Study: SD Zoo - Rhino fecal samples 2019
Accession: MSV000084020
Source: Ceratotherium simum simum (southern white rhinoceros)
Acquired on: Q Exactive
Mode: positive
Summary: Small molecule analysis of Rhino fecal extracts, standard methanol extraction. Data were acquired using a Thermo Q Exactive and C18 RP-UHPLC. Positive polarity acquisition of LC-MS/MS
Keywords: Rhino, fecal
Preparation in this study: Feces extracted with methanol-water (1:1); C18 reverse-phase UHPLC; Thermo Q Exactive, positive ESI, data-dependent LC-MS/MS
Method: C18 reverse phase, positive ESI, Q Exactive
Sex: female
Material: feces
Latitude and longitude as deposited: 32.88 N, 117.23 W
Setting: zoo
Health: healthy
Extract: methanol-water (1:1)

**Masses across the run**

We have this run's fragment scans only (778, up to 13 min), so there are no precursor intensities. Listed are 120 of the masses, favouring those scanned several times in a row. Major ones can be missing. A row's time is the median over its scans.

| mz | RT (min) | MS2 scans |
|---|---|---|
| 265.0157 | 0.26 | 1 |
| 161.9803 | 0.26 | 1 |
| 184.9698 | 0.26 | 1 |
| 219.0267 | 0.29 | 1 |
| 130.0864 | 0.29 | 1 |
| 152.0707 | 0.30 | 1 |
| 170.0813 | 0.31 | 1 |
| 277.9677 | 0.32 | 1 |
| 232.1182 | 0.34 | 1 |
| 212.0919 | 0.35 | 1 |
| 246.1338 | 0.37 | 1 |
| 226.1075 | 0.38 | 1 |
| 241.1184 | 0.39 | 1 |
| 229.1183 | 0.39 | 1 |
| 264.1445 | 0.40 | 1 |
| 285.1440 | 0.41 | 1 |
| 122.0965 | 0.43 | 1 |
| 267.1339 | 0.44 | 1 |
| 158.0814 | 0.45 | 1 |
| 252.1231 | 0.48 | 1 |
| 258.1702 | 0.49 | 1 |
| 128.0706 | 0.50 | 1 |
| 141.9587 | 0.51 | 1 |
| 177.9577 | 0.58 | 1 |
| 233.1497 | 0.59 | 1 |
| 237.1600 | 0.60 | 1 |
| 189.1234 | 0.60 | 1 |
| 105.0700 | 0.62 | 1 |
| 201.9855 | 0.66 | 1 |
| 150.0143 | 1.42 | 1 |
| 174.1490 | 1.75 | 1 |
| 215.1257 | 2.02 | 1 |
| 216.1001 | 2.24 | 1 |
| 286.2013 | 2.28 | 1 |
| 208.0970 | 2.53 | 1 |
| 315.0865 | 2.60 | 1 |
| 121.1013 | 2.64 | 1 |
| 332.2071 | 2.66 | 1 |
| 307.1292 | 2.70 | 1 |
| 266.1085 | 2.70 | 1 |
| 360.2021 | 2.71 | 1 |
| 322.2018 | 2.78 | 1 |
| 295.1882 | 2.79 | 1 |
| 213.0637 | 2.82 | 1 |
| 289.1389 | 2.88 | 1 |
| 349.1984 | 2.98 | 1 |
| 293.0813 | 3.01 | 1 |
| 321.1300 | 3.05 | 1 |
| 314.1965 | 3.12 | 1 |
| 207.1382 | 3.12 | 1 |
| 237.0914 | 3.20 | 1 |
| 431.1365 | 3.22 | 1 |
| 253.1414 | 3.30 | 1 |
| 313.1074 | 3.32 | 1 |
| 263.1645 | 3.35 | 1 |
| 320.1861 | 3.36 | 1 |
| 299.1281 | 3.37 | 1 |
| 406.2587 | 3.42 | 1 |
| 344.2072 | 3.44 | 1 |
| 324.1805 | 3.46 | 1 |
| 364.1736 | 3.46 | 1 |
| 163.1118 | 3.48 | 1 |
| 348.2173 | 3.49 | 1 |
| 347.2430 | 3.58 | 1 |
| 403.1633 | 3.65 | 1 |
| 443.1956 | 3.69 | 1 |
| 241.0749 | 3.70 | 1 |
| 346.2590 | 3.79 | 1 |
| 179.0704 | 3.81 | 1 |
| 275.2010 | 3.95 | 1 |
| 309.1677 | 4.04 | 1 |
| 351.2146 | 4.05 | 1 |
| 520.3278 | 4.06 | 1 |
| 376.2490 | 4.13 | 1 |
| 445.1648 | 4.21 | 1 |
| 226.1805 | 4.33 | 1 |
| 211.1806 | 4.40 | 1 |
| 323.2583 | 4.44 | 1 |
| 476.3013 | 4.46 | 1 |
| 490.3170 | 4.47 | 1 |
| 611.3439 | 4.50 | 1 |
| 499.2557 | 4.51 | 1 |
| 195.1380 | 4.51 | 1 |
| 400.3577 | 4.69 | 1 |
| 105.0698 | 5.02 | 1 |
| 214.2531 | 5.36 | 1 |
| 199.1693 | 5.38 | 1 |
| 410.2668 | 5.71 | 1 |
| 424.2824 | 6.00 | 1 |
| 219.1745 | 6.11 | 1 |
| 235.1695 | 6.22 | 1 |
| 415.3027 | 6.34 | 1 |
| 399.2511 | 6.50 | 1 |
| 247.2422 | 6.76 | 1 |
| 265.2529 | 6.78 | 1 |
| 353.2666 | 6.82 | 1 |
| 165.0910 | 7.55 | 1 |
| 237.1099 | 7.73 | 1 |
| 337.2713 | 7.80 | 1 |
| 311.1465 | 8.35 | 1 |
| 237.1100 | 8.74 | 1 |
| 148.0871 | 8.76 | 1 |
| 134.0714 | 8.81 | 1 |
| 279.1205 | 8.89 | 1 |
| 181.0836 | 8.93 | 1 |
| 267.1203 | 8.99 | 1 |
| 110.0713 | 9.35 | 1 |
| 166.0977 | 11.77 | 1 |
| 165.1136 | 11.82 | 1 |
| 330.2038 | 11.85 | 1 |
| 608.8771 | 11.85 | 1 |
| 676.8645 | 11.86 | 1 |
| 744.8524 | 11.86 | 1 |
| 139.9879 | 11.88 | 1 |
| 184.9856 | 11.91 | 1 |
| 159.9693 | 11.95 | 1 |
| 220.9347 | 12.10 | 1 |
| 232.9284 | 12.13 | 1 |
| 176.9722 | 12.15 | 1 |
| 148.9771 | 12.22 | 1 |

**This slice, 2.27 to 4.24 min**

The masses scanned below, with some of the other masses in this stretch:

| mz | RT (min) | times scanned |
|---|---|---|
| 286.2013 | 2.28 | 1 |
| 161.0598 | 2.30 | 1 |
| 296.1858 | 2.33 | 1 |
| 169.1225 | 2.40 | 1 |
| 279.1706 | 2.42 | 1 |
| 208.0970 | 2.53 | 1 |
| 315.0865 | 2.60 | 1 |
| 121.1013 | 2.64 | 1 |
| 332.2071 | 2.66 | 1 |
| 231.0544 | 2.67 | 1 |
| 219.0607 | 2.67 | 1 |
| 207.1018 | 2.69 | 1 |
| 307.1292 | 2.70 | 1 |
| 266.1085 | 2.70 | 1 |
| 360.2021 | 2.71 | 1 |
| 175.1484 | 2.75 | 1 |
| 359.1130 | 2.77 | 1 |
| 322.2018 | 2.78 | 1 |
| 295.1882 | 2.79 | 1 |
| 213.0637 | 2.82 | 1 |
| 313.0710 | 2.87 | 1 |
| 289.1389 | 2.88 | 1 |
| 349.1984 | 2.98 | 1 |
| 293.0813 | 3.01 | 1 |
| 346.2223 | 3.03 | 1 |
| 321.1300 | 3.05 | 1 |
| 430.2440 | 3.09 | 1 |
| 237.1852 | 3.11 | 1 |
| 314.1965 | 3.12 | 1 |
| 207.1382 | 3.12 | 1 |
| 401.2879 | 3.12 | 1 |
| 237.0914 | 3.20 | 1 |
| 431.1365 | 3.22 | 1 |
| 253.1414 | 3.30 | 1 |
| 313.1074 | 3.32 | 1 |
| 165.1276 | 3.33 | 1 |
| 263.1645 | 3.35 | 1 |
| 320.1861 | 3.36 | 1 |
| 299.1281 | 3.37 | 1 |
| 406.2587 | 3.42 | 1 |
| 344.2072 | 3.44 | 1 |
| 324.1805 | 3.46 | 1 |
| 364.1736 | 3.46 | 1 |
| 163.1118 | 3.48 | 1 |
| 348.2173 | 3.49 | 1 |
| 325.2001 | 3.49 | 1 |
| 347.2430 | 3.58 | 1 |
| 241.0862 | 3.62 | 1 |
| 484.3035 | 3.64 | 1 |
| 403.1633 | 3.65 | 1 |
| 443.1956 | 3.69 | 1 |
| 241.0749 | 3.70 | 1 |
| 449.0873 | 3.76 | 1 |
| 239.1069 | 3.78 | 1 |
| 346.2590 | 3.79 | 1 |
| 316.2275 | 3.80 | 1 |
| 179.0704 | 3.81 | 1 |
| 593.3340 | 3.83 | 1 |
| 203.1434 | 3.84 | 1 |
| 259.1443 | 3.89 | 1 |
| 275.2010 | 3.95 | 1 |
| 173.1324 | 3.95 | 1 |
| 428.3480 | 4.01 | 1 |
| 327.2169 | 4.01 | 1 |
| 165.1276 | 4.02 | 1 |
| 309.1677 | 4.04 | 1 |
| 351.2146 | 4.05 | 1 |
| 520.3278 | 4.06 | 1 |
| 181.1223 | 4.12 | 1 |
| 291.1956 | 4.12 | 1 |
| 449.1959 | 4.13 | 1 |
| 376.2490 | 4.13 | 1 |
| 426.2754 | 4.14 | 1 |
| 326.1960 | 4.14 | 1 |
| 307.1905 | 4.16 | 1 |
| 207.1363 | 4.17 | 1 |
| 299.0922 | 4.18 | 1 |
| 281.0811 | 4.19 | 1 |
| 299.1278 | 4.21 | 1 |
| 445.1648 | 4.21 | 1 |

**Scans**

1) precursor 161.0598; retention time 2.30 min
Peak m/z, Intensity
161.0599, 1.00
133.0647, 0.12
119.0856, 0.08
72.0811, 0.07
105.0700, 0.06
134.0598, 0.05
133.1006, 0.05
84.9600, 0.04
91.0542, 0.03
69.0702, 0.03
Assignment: The ion is C10H9O2+.

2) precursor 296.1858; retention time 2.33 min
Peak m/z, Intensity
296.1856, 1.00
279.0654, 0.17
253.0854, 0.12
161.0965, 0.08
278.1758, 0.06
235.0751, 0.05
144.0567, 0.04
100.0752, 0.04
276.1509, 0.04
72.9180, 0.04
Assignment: Tentative composition C16H26NO4+. This scan alone may not settle the call.

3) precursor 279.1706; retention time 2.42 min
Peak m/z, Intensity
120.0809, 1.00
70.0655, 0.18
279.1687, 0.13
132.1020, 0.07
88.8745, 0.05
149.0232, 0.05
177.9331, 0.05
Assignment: Ion C15H23N2O3+, likely [M+H]+ of C15H22N2O3; structure open.
Candidates for C15H22N2O3 [M+H]+, with the chance of each:
  COC(=O)C(NC(=O)C(N)Cc1ccccc1)C(C)C (in silico), p=0.14
  something else, p=0.86
Peak assignments:
  m/z 70.0655 C4H8N+
  m/z 120.0809 C8H10N+ (loss of C7H13NO3)
  m/z 132.1020 C6H14NO2+ (loss of C9H9NO)
  m/z 149.0232 C8H5O3+ (loss of C7H18N2)
  m/z 279.1687 precursor

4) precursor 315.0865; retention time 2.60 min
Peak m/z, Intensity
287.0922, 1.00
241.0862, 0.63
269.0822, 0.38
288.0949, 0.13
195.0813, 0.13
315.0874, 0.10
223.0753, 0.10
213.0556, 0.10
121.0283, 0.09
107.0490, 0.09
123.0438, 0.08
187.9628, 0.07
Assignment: The ion is C17H15O6+.
Peak assignments:
  m/z 107.0490 C7H7O+
  m/z 121.0283 C7H5O2+ (loss of C10H10O4)
  m/z 123.0438 C7H7O2+ (loss of C10H8O4)
  m/z 195.0813 C14H11O+ (loss of C3H4O5)
  m/z 213.0556 C13H9O3+ (loss of C4H6O3)
  m/z 223.0753 C15H11O2+ (loss of C2H4O4)
  m/z 241.0862 C15H13O3+ (loss of C2H2O3)
  m/z 269.0822 C16H13O4+ (loss of CH2O2)
  m/z 287.0922 C16H15O5+ (loss of CO)
  m/z 315.0874 precursor

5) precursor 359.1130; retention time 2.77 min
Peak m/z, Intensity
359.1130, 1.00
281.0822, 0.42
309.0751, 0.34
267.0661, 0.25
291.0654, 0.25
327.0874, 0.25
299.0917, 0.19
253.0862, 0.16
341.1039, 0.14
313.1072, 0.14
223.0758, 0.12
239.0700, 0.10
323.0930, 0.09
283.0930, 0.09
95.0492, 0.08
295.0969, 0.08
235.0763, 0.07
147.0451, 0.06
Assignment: The ion is C19H19O7+.
Candidates for C19H18O7 [M+H]+, with the chance of each:
  Spectomycin A2, COC(=CC(=O)O)C1c2cc3cccc(O)c3c(O)c2C(=O)CC1(C)O, p=0.21
  B-norviridin enol, COC1C(=O)C(=CO)C2(O)C(=O)c3c(ccc4c3CCC4=O)C2(C)C1O, p=0.15
  something else, p=0.64
Peak assignments:
  m/z 95.0492 C6H7O+
  m/z 147.0451 C9H7O2+
  m/z 223.0758 C15H11O2+ (loss of C4H8O5)
  m/z 235.0763 C16H11O2+ (loss of C3H8O5)
  m/z 239.0700 C15H11O3+ (loss of C4H8O4)
  m/z 253.0862 C16H13O3+ (loss of C3H6O4)
  m/z 267.0661 C16H11O4+ (loss of C3H8O3)
  m/z 291.0654 C18H11O4+
  m/z 295.0969 C18H15O4+ (loss of CH2O2 + H2O)
  m/z 299.0917 C17H15O5+ (loss of C2H4O2)
  m/z 313.1072 C18H17O5+ (loss of CH2O2)
  m/z 327.0874 C18H15O6+ (loss of CH4O)
  m/z 359.1130 precursor

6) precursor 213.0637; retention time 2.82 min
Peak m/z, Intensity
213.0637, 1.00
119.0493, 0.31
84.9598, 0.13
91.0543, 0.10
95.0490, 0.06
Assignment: Ion C10H10N2NaO2+, likely [M+Na]+ of C10H10N2O2; structure open. This ion alone may not settle the call.
Peak assignments:
  m/z 91.0543 C7H7+ (loss of C3H3N2NaO2)
  m/z 95.0490 C6H7O+ (loss of C4H3N2NaO)
  m/z 119.0493 C8H7O+ (loss of C2H3N2NaO)
  m/z 213.0637 precursor

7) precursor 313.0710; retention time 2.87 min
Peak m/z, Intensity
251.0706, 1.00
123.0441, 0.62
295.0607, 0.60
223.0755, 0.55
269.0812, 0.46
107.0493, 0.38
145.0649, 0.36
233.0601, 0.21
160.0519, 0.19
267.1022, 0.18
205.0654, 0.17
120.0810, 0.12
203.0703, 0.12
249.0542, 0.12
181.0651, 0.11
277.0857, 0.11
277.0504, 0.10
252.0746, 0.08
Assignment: Best formula C17H12O6 as [M+H]+; not identified further.
Peak assignments:
  m/z 107.0493 C7H7O+
  m/z 123.0441 C7H7O2+ (loss of C10H6O4)
  m/z 145.0649 C10H9O+ (loss of C7H4O5)
  m/z 160.0519 C10H8O2+•
  m/z 181.0651 C13H9O+ (loss of C4H4O5)
  m/z 205.0654 C15H9O+ (loss of C2H4O5)
  m/z 223.0755 C15H11O2+ (loss of C2H2O4)
  m/z 233.0601 C16H9O2+ (loss of CH4O4)
  m/z 249.0542 C16H9O3+ (loss of CH2O2 + H2O)
  m/z 251.0706 C16H11O3+ (loss of CH2O3)
  m/z 269.0812 C16H13O4+ (loss of CO2)
  m/z 277.0504 C17H9O4+ (loss of 2 H2O)
  m/z 295.0607 C17H11O5+ (loss of H2O)

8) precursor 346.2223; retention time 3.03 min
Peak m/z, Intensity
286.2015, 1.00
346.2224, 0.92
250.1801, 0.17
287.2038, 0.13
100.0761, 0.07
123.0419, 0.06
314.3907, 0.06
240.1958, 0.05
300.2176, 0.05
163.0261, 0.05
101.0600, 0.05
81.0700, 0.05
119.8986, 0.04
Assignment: Ion C17H32NO6+, likely [M+H]+ of C17H31NO6; structure open.
Peak assignments:
  m/z 81.0700 C6H9+
  m/z 100.0761 C5H10NO+
  m/z 101.0600 C5H9O2+
  m/z 240.1958 C14H26NO2+ (loss of C3H6O4)
  m/z 250.1801 C15H24NO2+
  m/z 286.2015 C15H28NO4+ (loss of C2H4O2)
  m/z 300.2176 C16H30NO4+ (loss of CH2O2)
  m/z 346.2224 precursor

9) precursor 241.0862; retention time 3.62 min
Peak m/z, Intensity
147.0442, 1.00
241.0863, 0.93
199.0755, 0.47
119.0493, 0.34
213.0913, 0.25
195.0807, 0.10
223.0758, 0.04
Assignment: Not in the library, but it fragments like p-coumaric acid (O=C(O)C=Cc1ccc(O)cc1) offset by +76.0313 = +C6H4. (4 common, 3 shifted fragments) That gives C15H12O3 ([M+H]+). The scaffold is a hypothesis.
Peak assignments:
  m/z 119.0493 C8H7O+ (loss of C7H6O2)
  m/z 147.0442 C9H7O2+ (loss of C6H6O)
  m/z 195.0807 C14H11O+ (loss of CH2O2)
  m/z 199.0755 C13H11O2+ (loss of C2H2O)
  m/z 223.0758 C15H11O2+ (loss of H2O)
  m/z 241.0863 precursor

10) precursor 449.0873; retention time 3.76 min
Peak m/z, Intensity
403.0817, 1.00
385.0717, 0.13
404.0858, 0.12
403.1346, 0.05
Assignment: Ion C24H17O9+, likely [M+H]+ of C24H16O9; structure open.
Candidates for C24H16O9 [M+H]+, with the chance of each:
  CC(C(=O)O)c1c(O)cc2c(c1C(=O)O)C1(OC(=O)c3ccccc31)c1ccc(O)cc1O2, p=0.04
  11-O-Demethyl-6-deoxypradinone I, Cc1cc2c(c(O)c1C(=O)O)-c1c(cc3c(c1O)C(=O)c1cc(O)cc(O)c1C3=O)CC2O, p=0.04
  CC(C(=O)O)c1ccc2c(c1C(=O)O)C(=O)OC21c2ccc(O)cc2Oc2cc(O)ccc21, p=0.04
  something else, p=0.88
Peak assignments:
  m/z 385.0717 C23H13O6+ (loss of CH2O2 + H2O)
  m/z 403.0817 C23H15O7+ (loss of CH2O2)

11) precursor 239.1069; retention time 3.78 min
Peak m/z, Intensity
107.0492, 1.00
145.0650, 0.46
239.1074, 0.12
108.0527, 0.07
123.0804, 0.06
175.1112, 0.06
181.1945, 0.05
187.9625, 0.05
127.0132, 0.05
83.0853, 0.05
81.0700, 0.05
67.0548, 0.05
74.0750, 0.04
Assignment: The ion is C16H15O2+.
Peak assignments:
  m/z 67.0548 C5H7+ (loss of C11H8O2)
  m/z 81.0700 C6H9+ (loss of C10H6O2)
  m/z 107.0492 C7H7O+ (loss of C9H8O)
  m/z 123.0804 C8H11O+ (loss of C8H4O)
  m/z 145.0650 C10H9O+ (loss of C6H6O)
  m/z 239.1074 precursor

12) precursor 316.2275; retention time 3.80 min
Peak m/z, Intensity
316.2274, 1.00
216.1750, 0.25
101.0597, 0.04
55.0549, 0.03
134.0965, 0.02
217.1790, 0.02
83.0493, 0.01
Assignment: The ion is C20H30NO2+.
Peak assignments:
  m/z 55.0549 C4H7+
  m/z 83.0493 C5H7O+
  m/z 101.0597 C5H9O2+
  m/z 134.0965 C9H12N+ (loss of C11H18O2)
  m/z 216.1750 C15H22N+ (loss of C5H8O2)
  m/z 316.2274 precursor

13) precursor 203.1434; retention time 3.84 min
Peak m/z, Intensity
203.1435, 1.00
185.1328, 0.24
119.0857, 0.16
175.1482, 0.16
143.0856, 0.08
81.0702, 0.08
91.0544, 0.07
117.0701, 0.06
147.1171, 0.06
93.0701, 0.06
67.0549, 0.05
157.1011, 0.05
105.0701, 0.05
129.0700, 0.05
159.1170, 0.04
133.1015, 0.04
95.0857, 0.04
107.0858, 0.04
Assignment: The ion is C14H19O+.
Peak assignments:
  m/z 67.0549 C5H7+ (loss of C9H12O)
  m/z 81.0702 C6H9+ (loss of C8H10O)
  m/z 91.0544 C7H7+ (loss of C7H12O)
  m/z 93.0701 C7H9+ (loss of C7H10O)
  m/z 95.0857 C7H11+ (loss of C7H8O)
  m/z 105.0701 C8H9+ (loss of C6H10O)
  m/z 107.0858 C8H11+ (loss of C6H8O)
  m/z 117.0701 C9H9+ (loss of C5H10O)
  m/z 119.0857 C9H11+ (loss of C5H8O)
  m/z 129.0700 C10H9+ (loss of C4H10O)
  m/z 133.1015 C10H13+ (loss of C4H6O)
  m/z 143.0856 C11H11+ (loss of C3H8O)
  m/z 147.1171 C11H15+ (loss of C3H4O)
  m/z 157.1011 C12H13+ (loss of C2H6O)
  m/z 159.1170 C12H15+ (loss of C2H4O)
  m/z 175.1482 C13H19+ (loss of CO)
  m/z 185.1328 C14H17+ (loss of H2O)
  m/z 203.1435 precursor

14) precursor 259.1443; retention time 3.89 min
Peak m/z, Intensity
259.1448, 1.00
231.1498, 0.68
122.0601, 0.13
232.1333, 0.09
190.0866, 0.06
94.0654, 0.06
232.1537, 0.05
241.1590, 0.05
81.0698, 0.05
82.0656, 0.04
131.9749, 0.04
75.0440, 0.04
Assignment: The ion is C15H19N2O2+.
Peak assignments:
  m/z 75.0440 C3H7O2+ (loss of C12H12N2)
  m/z 81.0698 C6H9+ (loss of C9H10N2O2)
  m/z 82.0656 C5H8N+ (loss of C10H11NO2)
  m/z 94.0654 C6H8N+ (loss of C9H11NO2)
  m/z 122.0601 C7H8NO+ (loss of C8H11NO)
  m/z 190.0866 C11H12NO2+ (loss of C4H7N)
  m/z 231.1498 C14H19N2O+ (loss of CO)
  m/z 232.1333 C14H18NO2+ (loss of HCN)
  m/z 259.1448 precursor

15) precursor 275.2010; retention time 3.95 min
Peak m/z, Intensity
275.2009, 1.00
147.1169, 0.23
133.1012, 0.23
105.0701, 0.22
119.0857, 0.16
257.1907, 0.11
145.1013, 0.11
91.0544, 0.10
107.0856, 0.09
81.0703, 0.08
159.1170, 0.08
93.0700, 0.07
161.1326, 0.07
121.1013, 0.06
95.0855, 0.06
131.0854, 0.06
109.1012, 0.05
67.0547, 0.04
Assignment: The ion is C18H27O2+. Likely class: Fatty Acyls.
Peak assignments:
  m/z 67.0547 C5H7+
  m/z 81.0703 C6H9+ (loss of C12H18O2)
  m/z 91.0544 C7H7+ (loss of C11H20O2)
  m/z 93.0700 C7H9+ (loss of C11H18O2)
  m/z 95.0855 C7H11+ (loss of C11H16O2)
  m/z 105.0701 C8H9+ (loss of C10H18O2)
  m/z 107.0856 C8H11+ (loss of C10H16O2)
  m/z 109.1012 C8H13+ (loss of C10H14O2)
  m/z 119.0857 C9H11+ (loss of C9H16O2)
  m/z 121.1013 C9H13+ (loss of C9H14O2)
  m/z 131.0854 C10H11+ (loss of C8H16O2)
  m/z 133.1012 C10H13+ (loss of C8H14O2)
  m/z 145.1013 C11H13+ (loss of C7H14O2)
  m/z 147.1169 C11H15+ (loss of C7H12O2)
  m/z 159.1170 C12H15+ (loss of C6H12O2)
  m/z 161.1326 C12H17+ (loss of C6H10O2)
  m/z 257.1907 C18H25O+ (loss of H2O)
  m/z 275.2009 precursor

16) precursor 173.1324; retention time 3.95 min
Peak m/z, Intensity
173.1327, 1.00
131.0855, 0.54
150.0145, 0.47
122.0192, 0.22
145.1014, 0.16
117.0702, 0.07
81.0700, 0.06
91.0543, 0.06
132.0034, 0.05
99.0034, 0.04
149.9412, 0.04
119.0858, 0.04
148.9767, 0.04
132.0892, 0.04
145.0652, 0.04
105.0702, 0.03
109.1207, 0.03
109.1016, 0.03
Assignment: The ion is C13H17+.
Candidates for C13H18O [M+H-H2O]+, with the chance of each:
  1,4,4-trimethyl-2,3-dihydronaphthalen-1-ol, CC1(C)CCC(C)(O)c2ccccc21, p=0.06
  2-(5,6,7,8-tetrahydronaphthalen-2-yl)propan-2-ol, CC(C)(O)c1ccc2c(c1)CCCC2, p=0.04
  2-(5,6,7,8-tetrahydronaphthalen-1-yl)propan-2-ol, CC(C)(O)c1cccc2c1CCCC2, p=0.03
  something else, p=0.87
Peak assignments:
  m/z 81.0700 C6H9+ (loss of C7H8)
  m/z 91.0543 C7H7+ (loss of C6H10)
  m/z 105.0702 C8H9+ (loss of C5H8)
  m/z 109.1016 C8H13+ (loss of C5H4)
  m/z 117.0702 C9H9+ (loss of C4H8)
  m/z 119.0858 C9H11+ (loss of C4H6)
  m/z 131.0855 C10H11+ (loss of C3H6)
  m/z 145.1014 C11H13+ (loss of C2H4)
  m/z 173.1327 precursor

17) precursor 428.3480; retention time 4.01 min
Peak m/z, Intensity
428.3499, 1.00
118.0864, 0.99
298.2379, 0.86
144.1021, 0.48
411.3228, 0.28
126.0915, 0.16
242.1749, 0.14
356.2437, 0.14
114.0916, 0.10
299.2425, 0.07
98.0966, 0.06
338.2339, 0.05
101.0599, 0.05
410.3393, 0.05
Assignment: Tentative composition C23H46N3O4+.
Candidates for C23H45N3O4 [M+H]+, with the chance of each:
  CC(=O)NCCCCNCCCNC(=O)CCCCCCCCCCCCC(=O)O (in silico), p=0.18
  something else, p=0.82
Peak assignments:
  m/z 98.0966 C6H12N+
  m/z 101.0599 C5H9O2+
  m/z 114.0916 C6H12NO+
  m/z 118.0864 C5H12NO2+
  m/z 126.0915 C7H12NO+
  m/z 144.1021 C7H14NO2+
  m/z 242.1749 C13H24NO3+ (loss of C10H22N2O)
  m/z 298.2379 C17H32NO3+ (loss of C6H14N2O)
  m/z 410.3393 C23H44N3O3+ (loss of H2O)
  m/z 411.3228 C23H43N2O4+ (loss of NH3)
  m/z 428.3499 precursor

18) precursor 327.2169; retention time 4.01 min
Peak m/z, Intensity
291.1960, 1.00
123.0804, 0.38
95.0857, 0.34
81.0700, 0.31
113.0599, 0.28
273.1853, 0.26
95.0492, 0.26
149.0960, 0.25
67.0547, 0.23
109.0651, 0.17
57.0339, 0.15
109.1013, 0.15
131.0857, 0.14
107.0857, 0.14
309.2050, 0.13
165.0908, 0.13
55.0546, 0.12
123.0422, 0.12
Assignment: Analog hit: FA 18:2;O3 | [M+H-H2O]+ | delta +15.9949 | +O. 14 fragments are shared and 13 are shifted. That gives C18H31O5+. The formula is firmer than the structure.
Peak assignments:
  m/z 55.0546 C4H7+
  m/z 67.0547 C5H7+
  m/z 81.0700 C6H9+
  m/z 95.0492 C6H7O+
  m/z 95.0857 C7H11+
  m/z 107.0857 C8H11+
  m/z 109.0651 C7H9O+
  m/z 109.1013 C8H13+
  m/z 113.0599 C6H9O2+
  m/z 123.0804 C8H11O+
  m/z 131.0857 C10H11+
  m/z 149.0960 C10H13O+ (loss of C8H18O4)
  m/z 165.0908 C10H13O2+ (loss of C8H18O3)
  m/z 273.1853 C18H25O2+ (loss of 3 H2O)
  m/z 291.1960 C18H27O3+ (loss of 2 H2O)

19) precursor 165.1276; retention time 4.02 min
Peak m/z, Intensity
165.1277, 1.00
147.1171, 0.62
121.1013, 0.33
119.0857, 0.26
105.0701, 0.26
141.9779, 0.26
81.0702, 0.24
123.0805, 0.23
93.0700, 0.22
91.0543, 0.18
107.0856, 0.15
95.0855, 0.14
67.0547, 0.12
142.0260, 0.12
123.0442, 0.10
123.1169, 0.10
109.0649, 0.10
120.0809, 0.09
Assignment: Level 4: C11H17O+.
Peak assignments:
  m/z 67.0547 C5H7+ (loss of C6H10O)
  m/z 81.0702 C6H9+ (loss of C5H8O)
  m/z 91.0543 C7H7+ (loss of C4H10O)
  m/z 93.0700 C7H9+ (loss of C4H8O)
  m/z 95.0855 C7H11+ (loss of C4H6O)
  m/z 105.0701 C8H9+ (loss of C3H8O)
  m/z 107.0856 C8H11+ (loss of C3H6O)
  m/z 109.0649 C7H9O+ (loss of C4H8)
  m/z 119.0857 C9H11+ (loss of C2H6O)
  m/z 121.1013 C9H13+ (loss of C2H4O)
  m/z 123.0805 C8H11O+ (loss of C3H6)
  m/z 123.1169 C9H15+ (loss of C2H2O)
  m/z 147.1171 C11H15+ (loss of H2O)
  m/z 165.1277 precursor

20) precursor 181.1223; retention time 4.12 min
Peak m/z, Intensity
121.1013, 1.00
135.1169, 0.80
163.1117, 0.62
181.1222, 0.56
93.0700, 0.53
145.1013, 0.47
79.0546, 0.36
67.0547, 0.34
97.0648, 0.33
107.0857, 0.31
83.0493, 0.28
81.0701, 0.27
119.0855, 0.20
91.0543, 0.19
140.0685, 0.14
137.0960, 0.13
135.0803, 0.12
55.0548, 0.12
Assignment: The ion is C11H17O2+.
Peak assignments:
  m/z 55.0548 C4H7+ (loss of C7H10O2)
  m/z 67.0547 C5H7+ (loss of C6H10O2)
  m/z 79.0546 C6H7+ (loss of C5H10O2)
  m/z 81.0701 C6H9+ (loss of C5H8O2)
  m/z 83.0493 C5H7O+ (loss of C6H10O)
  m/z 91.0543 C7H7+ (loss of C4H10O2)
  m/z 93.0700 C7H9+ (loss of C4H8O2)
  m/z 97.0648 C6H9O+ (loss of C5H8O)
  m/z 107.0857 C8H11+ (loss of C3H6O2)
  m/z 119.0855 C9H11+ (loss of C2H6O2)
  m/z 121.1013 C9H13+ (loss of C2H4O2)
  m/z 135.0803 C9H11O+ (loss of C2H6O)
  m/z 135.1169 C10H15+ (loss of CH2O2)
  m/z 137.0960 C9H13O+ (loss of C2H4O)
  m/z 145.1013 C11H13+ (loss of 2 H2O)
  m/z 163.1117 C11H15O+ (loss of H2O)
  m/z 181.1222 precursor

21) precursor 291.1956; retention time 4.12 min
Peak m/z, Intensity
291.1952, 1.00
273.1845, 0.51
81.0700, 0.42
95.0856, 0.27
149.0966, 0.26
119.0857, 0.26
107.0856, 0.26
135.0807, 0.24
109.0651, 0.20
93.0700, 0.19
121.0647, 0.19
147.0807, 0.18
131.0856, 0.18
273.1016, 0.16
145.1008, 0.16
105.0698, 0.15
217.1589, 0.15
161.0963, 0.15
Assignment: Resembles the [M+H-2H2O]+ spectrum of FA 18:2;O3 (m/z 293.2111); the precursor differs by -H2. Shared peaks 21, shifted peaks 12. That gives C18H27O3+. The scaffold is a hypothesis.
Peak assignments:
  m/z 81.0700 C6H9+
  m/z 93.0700 C7H9+ (loss of C11H18O3)
  m/z 95.0856 C7H11+ (loss of C11H16O3)
  m/z 105.0698 C8H9+ (loss of C10H18O3)
  m/z 107.0856 C8H11+ (loss of C10H16O3)
  m/z 109.0651 C7H9O+ (loss of C11H18O2)
  m/z 119.0857 C9H11+ (loss of C9H16O3)
  m/z 121.0647 C8H9O+ (loss of C10H18O2)
  m/z 131.0856 C10H11+ (loss of C8H16O3)
  m/z 135.0807 C9H11O+ (loss of C9H16O2)
  m/z 145.1008 C11H13+ (loss of C7H14O3)
  m/z 147.0807 C10H11O+ (loss of C8H16O2)
  m/z 149.0966 C10H13O+ (loss of C8H14O2)
  m/z 161.0963 C11H13O+ (loss of C7H14O2)
  m/z 273.1845 C18H25O2+ (loss of H2O)
  m/z 291.1952 precursor

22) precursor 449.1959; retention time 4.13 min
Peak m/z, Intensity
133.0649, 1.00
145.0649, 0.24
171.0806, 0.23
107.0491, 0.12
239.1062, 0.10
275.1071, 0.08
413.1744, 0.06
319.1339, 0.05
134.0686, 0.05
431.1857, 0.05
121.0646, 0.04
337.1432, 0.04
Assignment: The ion is C27H29O6+.
Peak assignments:
  m/z 107.0491 C7H7O+
  m/z 121.0646 C8H9O+
  m/z 133.0649 C9H9O+
  m/z 145.0649 C10H9O+
  m/z 171.0806 C12H11O+
  m/z 239.1062 C16H15O2+
  m/z 275.1071 C19H15O2+ (loss of C8H14O4)
  m/z 319.1339 C21H19O3+ (loss of C6H10O3)
  m/z 337.1432 C21H21O4+ (loss of C6H8O2)
  m/z 413.1744 C27H25O4+ (loss of 2 H2O)
  m/z 431.1857 C27H27O5+ (loss of H2O)

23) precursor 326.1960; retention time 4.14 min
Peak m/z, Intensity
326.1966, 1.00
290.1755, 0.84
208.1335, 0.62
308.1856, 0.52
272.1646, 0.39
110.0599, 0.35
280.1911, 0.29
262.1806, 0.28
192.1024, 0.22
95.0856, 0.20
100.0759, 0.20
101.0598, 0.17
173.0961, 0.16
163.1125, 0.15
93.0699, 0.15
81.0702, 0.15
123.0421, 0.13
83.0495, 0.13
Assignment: The ion is C17H28NO5+.
Peak assignments:
  m/z 81.0702 C6H9+
  m/z 83.0495 C5H7O+
  m/z 93.0699 C7H9+
  m/z 95.0856 C7H11+
  m/z 100.0759 C5H10NO+
  m/z 101.0598 C5H9O2+
  m/z 110.0599 C6H8NO+
  m/z 163.1125 C11H15O+ (loss of C6H13NO4)
  m/z 173.0961 C12H13O+
  m/z 192.1024 C11H14NO2+ (loss of C6H14O3)
  m/z 208.1335 C12H18NO2+ (loss of C5H10O3)
  m/z 262.1806 C16H24NO2+ (loss of CH2O2 + H2O)
  m/z 272.1646 C17H22NO2+ (loss of 3 H2O)
  m/z 280.1911 C16H26NO3+ (loss of CH2O2)
  m/z 290.1755 C17H24NO3+ (loss of 2 H2O)
  m/z 308.1856 C17H26NO4+ (loss of H2O)
  m/z 326.1966 precursor

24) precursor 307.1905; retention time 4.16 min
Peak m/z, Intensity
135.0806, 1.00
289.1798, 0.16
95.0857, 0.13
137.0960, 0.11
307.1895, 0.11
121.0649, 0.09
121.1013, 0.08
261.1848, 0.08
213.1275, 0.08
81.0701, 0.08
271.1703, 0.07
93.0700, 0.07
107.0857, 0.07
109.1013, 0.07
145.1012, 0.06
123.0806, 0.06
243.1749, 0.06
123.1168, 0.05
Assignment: The ion is C18H27O4+.
Peak assignments:
  m/z 81.0701 C6H9+
  m/z 93.0700 C7H9+
  m/z 95.0857 C7H11+
  m/z 107.0857 C8H11+
  m/z 109.1013 C8H13+ (loss of C10H14O4)
  m/z 121.0649 C8H9O+ (loss of C10H18O3)
  m/z 121.1013 C9H13+ (loss of C9H14O4)
  m/z 123.0806 C8H11O+ (loss of C10H16O3)
  m/z 123.1168 C9H15+ (loss of C9H12O4)
  m/z 135.0806 C9H11O+ (loss of C9H16O3)
  m/z 137.0960 C9H13O+ (loss of C9H14O3)
  m/z 145.1012 C11H13+ (loss of C7H14O4)
  m/z 213.1275 C15H17O+
  m/z 243.1749 C17H23O+ (loss of CH2O2 + H2O)
  m/z 261.1848 C17H25O2+ (loss of CH2O2)
  m/z 271.1703 C18H23O2+ (loss of 2 H2O)
  m/z 289.1798 C18H25O3+ (loss of H2O)
  m/z 307.1895 precursor

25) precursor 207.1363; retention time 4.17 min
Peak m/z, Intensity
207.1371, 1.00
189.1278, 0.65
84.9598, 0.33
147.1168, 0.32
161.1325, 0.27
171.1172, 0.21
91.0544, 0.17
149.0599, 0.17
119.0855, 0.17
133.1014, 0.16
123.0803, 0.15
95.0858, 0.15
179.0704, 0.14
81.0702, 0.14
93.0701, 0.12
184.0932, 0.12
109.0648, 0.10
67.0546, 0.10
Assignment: The ion is C13H19O2+.
Peak assignments:
  m/z 67.0546 C5H7+ (loss of C8H12O2)
  m/z 81.0702 C6H9+ (loss of C7H10O2)
  m/z 91.0544 C7H7+ (loss of C6H12O2)
  m/z 93.0701 C7H9+ (loss of C6H10O2)
  m/z 95.0858 C7H11+ (loss of C6H8O2)
  m/z 109.0648 C7H9O+ (loss of C6H10O)
  m/z 119.0855 C9H11+ (loss of C4H8O2)
  m/z 123.0803 C8H11O+ (loss of C5H8O)
  m/z 133.1014 C10H13+ (loss of C3H6O2)
  m/z 147.1168 C11H15+ (loss of C2H4O2)
  m/z 149.0599 C9H9O2+ (loss of C4H10)
  m/z 161.1325 C12H17+ (loss of CH2O2)
  m/z 171.1172 C13H15+ (loss of 2 H2O)
  m/z 189.1278 C13H17O+ (loss of H2O)
  m/z 207.1371 precursor

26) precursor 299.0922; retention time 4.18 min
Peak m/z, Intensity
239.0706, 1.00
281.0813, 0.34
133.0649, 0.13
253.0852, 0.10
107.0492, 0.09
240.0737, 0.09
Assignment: Ion C17H15O5+, likely [M+H]+ of C17H14O5; structure open.
Candidates for C17H14O5 [M+H]+, with the chance of each:
  3-(1,8-dihydroxy-9-oxo-10H-anthracen-2-yl)propanoic acid, O=C(O)CCc1ccc2c(c1O)C(=O)c1c(O)cccc1C2, p=0.13
  something else, p=0.87
Peak assignments:
  m/z 107.0492 C7H7O+ (loss of C10H8O4)
  m/z 133.0649 C9H9O+ (loss of C8H6O4)
  m/z 239.0706 C15H11O3+ (loss of C2H4O2)
  m/z 281.0813 C17H13O4+ (loss of H2O)

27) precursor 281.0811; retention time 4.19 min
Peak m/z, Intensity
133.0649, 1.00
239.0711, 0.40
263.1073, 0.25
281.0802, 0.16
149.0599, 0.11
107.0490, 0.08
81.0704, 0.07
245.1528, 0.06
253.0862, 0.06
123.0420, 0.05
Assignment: Elutes with scan 26, and the two masses fit one molecule, C17H14O5, as [M+H]+ there and [M+H-H2O]+ here. That would make the ion C17H13O4+.
Peak assignments:
  m/z 107.0490 C7H7O+ (loss of C10H6O3)
  m/z 133.0649 C9H9O+ (loss of C8H4O3)
  m/z 149.0599 C9H9O2+ (loss of C8H4O2)
  m/z 239.0711 C15H11O3+ (loss of C2H2O)
  m/z 253.0862 C16H13O3+ (loss of CO)
  m/z 281.0802 precursor

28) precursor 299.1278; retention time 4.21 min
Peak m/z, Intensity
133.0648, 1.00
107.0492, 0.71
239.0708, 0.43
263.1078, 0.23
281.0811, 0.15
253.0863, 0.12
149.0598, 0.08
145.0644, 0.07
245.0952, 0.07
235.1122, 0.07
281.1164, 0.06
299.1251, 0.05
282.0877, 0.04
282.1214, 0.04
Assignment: Level 3: C18H18O4 | [M+H]+ | Enterolactone or isomer | O=C1OCC(Cc2cccc(O)c2)C1Cc1cccc(O)c1.
Peak assignments:
  m/z 107.0492 C7H7O+ (loss of C11H12O3)
  m/z 133.0648 C9H9O+ (loss of C9H10O3)
  m/z 145.0644 C10H9O+ (loss of C8H10O3)
  m/z 149.0598 C9H9O2+ (loss of C9H10O2)
  m/z 235.1122 C17H15O+ (loss of CH2O2 + H2O)
  m/z 263.1078 C18H15O2+ (loss of 2 H2O)
  m/z 299.1251 precursor

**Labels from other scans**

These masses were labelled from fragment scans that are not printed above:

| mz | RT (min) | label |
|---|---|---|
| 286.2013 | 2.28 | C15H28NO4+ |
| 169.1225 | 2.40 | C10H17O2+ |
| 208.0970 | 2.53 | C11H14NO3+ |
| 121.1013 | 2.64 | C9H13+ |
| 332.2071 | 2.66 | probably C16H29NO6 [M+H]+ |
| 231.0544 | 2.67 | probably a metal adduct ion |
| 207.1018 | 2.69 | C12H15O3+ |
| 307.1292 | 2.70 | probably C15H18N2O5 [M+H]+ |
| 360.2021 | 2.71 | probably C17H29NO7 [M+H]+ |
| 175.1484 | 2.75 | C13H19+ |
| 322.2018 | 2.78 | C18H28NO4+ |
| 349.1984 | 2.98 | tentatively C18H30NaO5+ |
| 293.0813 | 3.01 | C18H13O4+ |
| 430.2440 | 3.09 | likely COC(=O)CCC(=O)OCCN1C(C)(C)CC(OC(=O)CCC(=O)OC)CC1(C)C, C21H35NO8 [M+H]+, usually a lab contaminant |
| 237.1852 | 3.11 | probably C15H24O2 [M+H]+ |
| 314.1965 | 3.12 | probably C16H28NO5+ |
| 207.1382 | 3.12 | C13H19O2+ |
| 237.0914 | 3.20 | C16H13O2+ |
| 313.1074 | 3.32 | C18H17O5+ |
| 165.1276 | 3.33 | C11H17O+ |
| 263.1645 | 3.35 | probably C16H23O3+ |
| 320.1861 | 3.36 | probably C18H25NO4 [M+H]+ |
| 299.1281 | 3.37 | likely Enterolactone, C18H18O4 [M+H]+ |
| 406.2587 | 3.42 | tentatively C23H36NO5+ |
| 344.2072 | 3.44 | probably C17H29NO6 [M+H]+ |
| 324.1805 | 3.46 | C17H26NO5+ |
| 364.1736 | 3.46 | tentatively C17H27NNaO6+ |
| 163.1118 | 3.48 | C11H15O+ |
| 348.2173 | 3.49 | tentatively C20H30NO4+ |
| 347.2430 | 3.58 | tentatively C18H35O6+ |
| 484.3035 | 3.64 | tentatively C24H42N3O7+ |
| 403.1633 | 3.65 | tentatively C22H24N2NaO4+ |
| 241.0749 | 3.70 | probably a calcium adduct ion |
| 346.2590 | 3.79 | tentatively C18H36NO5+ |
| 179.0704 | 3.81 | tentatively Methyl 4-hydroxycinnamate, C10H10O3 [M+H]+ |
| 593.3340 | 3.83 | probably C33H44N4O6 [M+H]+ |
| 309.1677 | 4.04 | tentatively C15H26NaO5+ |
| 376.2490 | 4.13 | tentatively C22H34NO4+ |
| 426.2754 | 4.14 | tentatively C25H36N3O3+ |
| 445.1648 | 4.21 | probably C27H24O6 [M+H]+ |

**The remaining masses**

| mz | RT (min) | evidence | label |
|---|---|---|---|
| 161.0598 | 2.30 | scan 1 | probably C10H9O2+ |
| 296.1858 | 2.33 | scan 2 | tentatively C16H26NO4+ |
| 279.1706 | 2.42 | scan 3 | probably C15H22N2O3 [M+H]+ |
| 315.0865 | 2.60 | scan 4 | C17H15O6+ |
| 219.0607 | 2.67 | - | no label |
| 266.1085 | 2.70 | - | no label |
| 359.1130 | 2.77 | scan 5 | C19H19O7+ |
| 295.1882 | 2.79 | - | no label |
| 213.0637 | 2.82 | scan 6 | probably C10H10N2O2 [M+Na]+ |
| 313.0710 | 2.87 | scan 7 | probably C17H12O6 [M+H]+ |
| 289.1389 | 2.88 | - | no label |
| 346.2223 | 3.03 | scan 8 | probably C17H31NO6 [M+H]+ |
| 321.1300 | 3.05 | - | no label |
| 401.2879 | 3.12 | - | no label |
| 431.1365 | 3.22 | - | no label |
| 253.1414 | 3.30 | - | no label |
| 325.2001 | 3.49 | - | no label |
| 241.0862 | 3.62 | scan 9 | probably C15H12O3 [M+H]+ |
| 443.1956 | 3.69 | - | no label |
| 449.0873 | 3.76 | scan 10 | probably C24H16O9 [M+H]+ |
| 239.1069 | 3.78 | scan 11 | C16H15O2+ |
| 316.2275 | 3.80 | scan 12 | C20H30NO2+ |
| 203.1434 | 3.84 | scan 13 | C14H19O+ |
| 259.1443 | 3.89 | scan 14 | C15H19N2O2+ |
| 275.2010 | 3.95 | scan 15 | C18H27O2+ |
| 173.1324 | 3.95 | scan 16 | C13H17+ |
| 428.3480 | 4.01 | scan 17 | tentatively C23H46N3O4+ |
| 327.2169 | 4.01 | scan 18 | C18H31O5+ |
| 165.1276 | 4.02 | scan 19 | C11H17O+ |
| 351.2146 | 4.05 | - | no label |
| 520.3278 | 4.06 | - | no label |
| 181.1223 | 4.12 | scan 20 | C11H17O2+ |
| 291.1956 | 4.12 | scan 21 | C18H27O3+ |
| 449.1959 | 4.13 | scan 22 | C27H29O6+ |
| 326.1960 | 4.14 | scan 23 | C17H28NO5+ |
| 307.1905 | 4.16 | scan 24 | C18H27O4+ |
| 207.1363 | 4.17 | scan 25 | C13H19O2+ |
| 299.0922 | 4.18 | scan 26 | probably C17H14O5 [M+H]+ |
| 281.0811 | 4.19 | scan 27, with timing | probably [M+H-H2O]+ of the molecule that gives 299.0922 (C17H14O5) |
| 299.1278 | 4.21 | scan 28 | tentatively Enterolactone or an isomer, C18H18O4 [M+H]+ |

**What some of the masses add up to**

- At 4.18 min, 2 masses probably come from one molecule, C17H14O5: 299.0922 [M+H]+ and 281.0811 [M+H-H2O]+.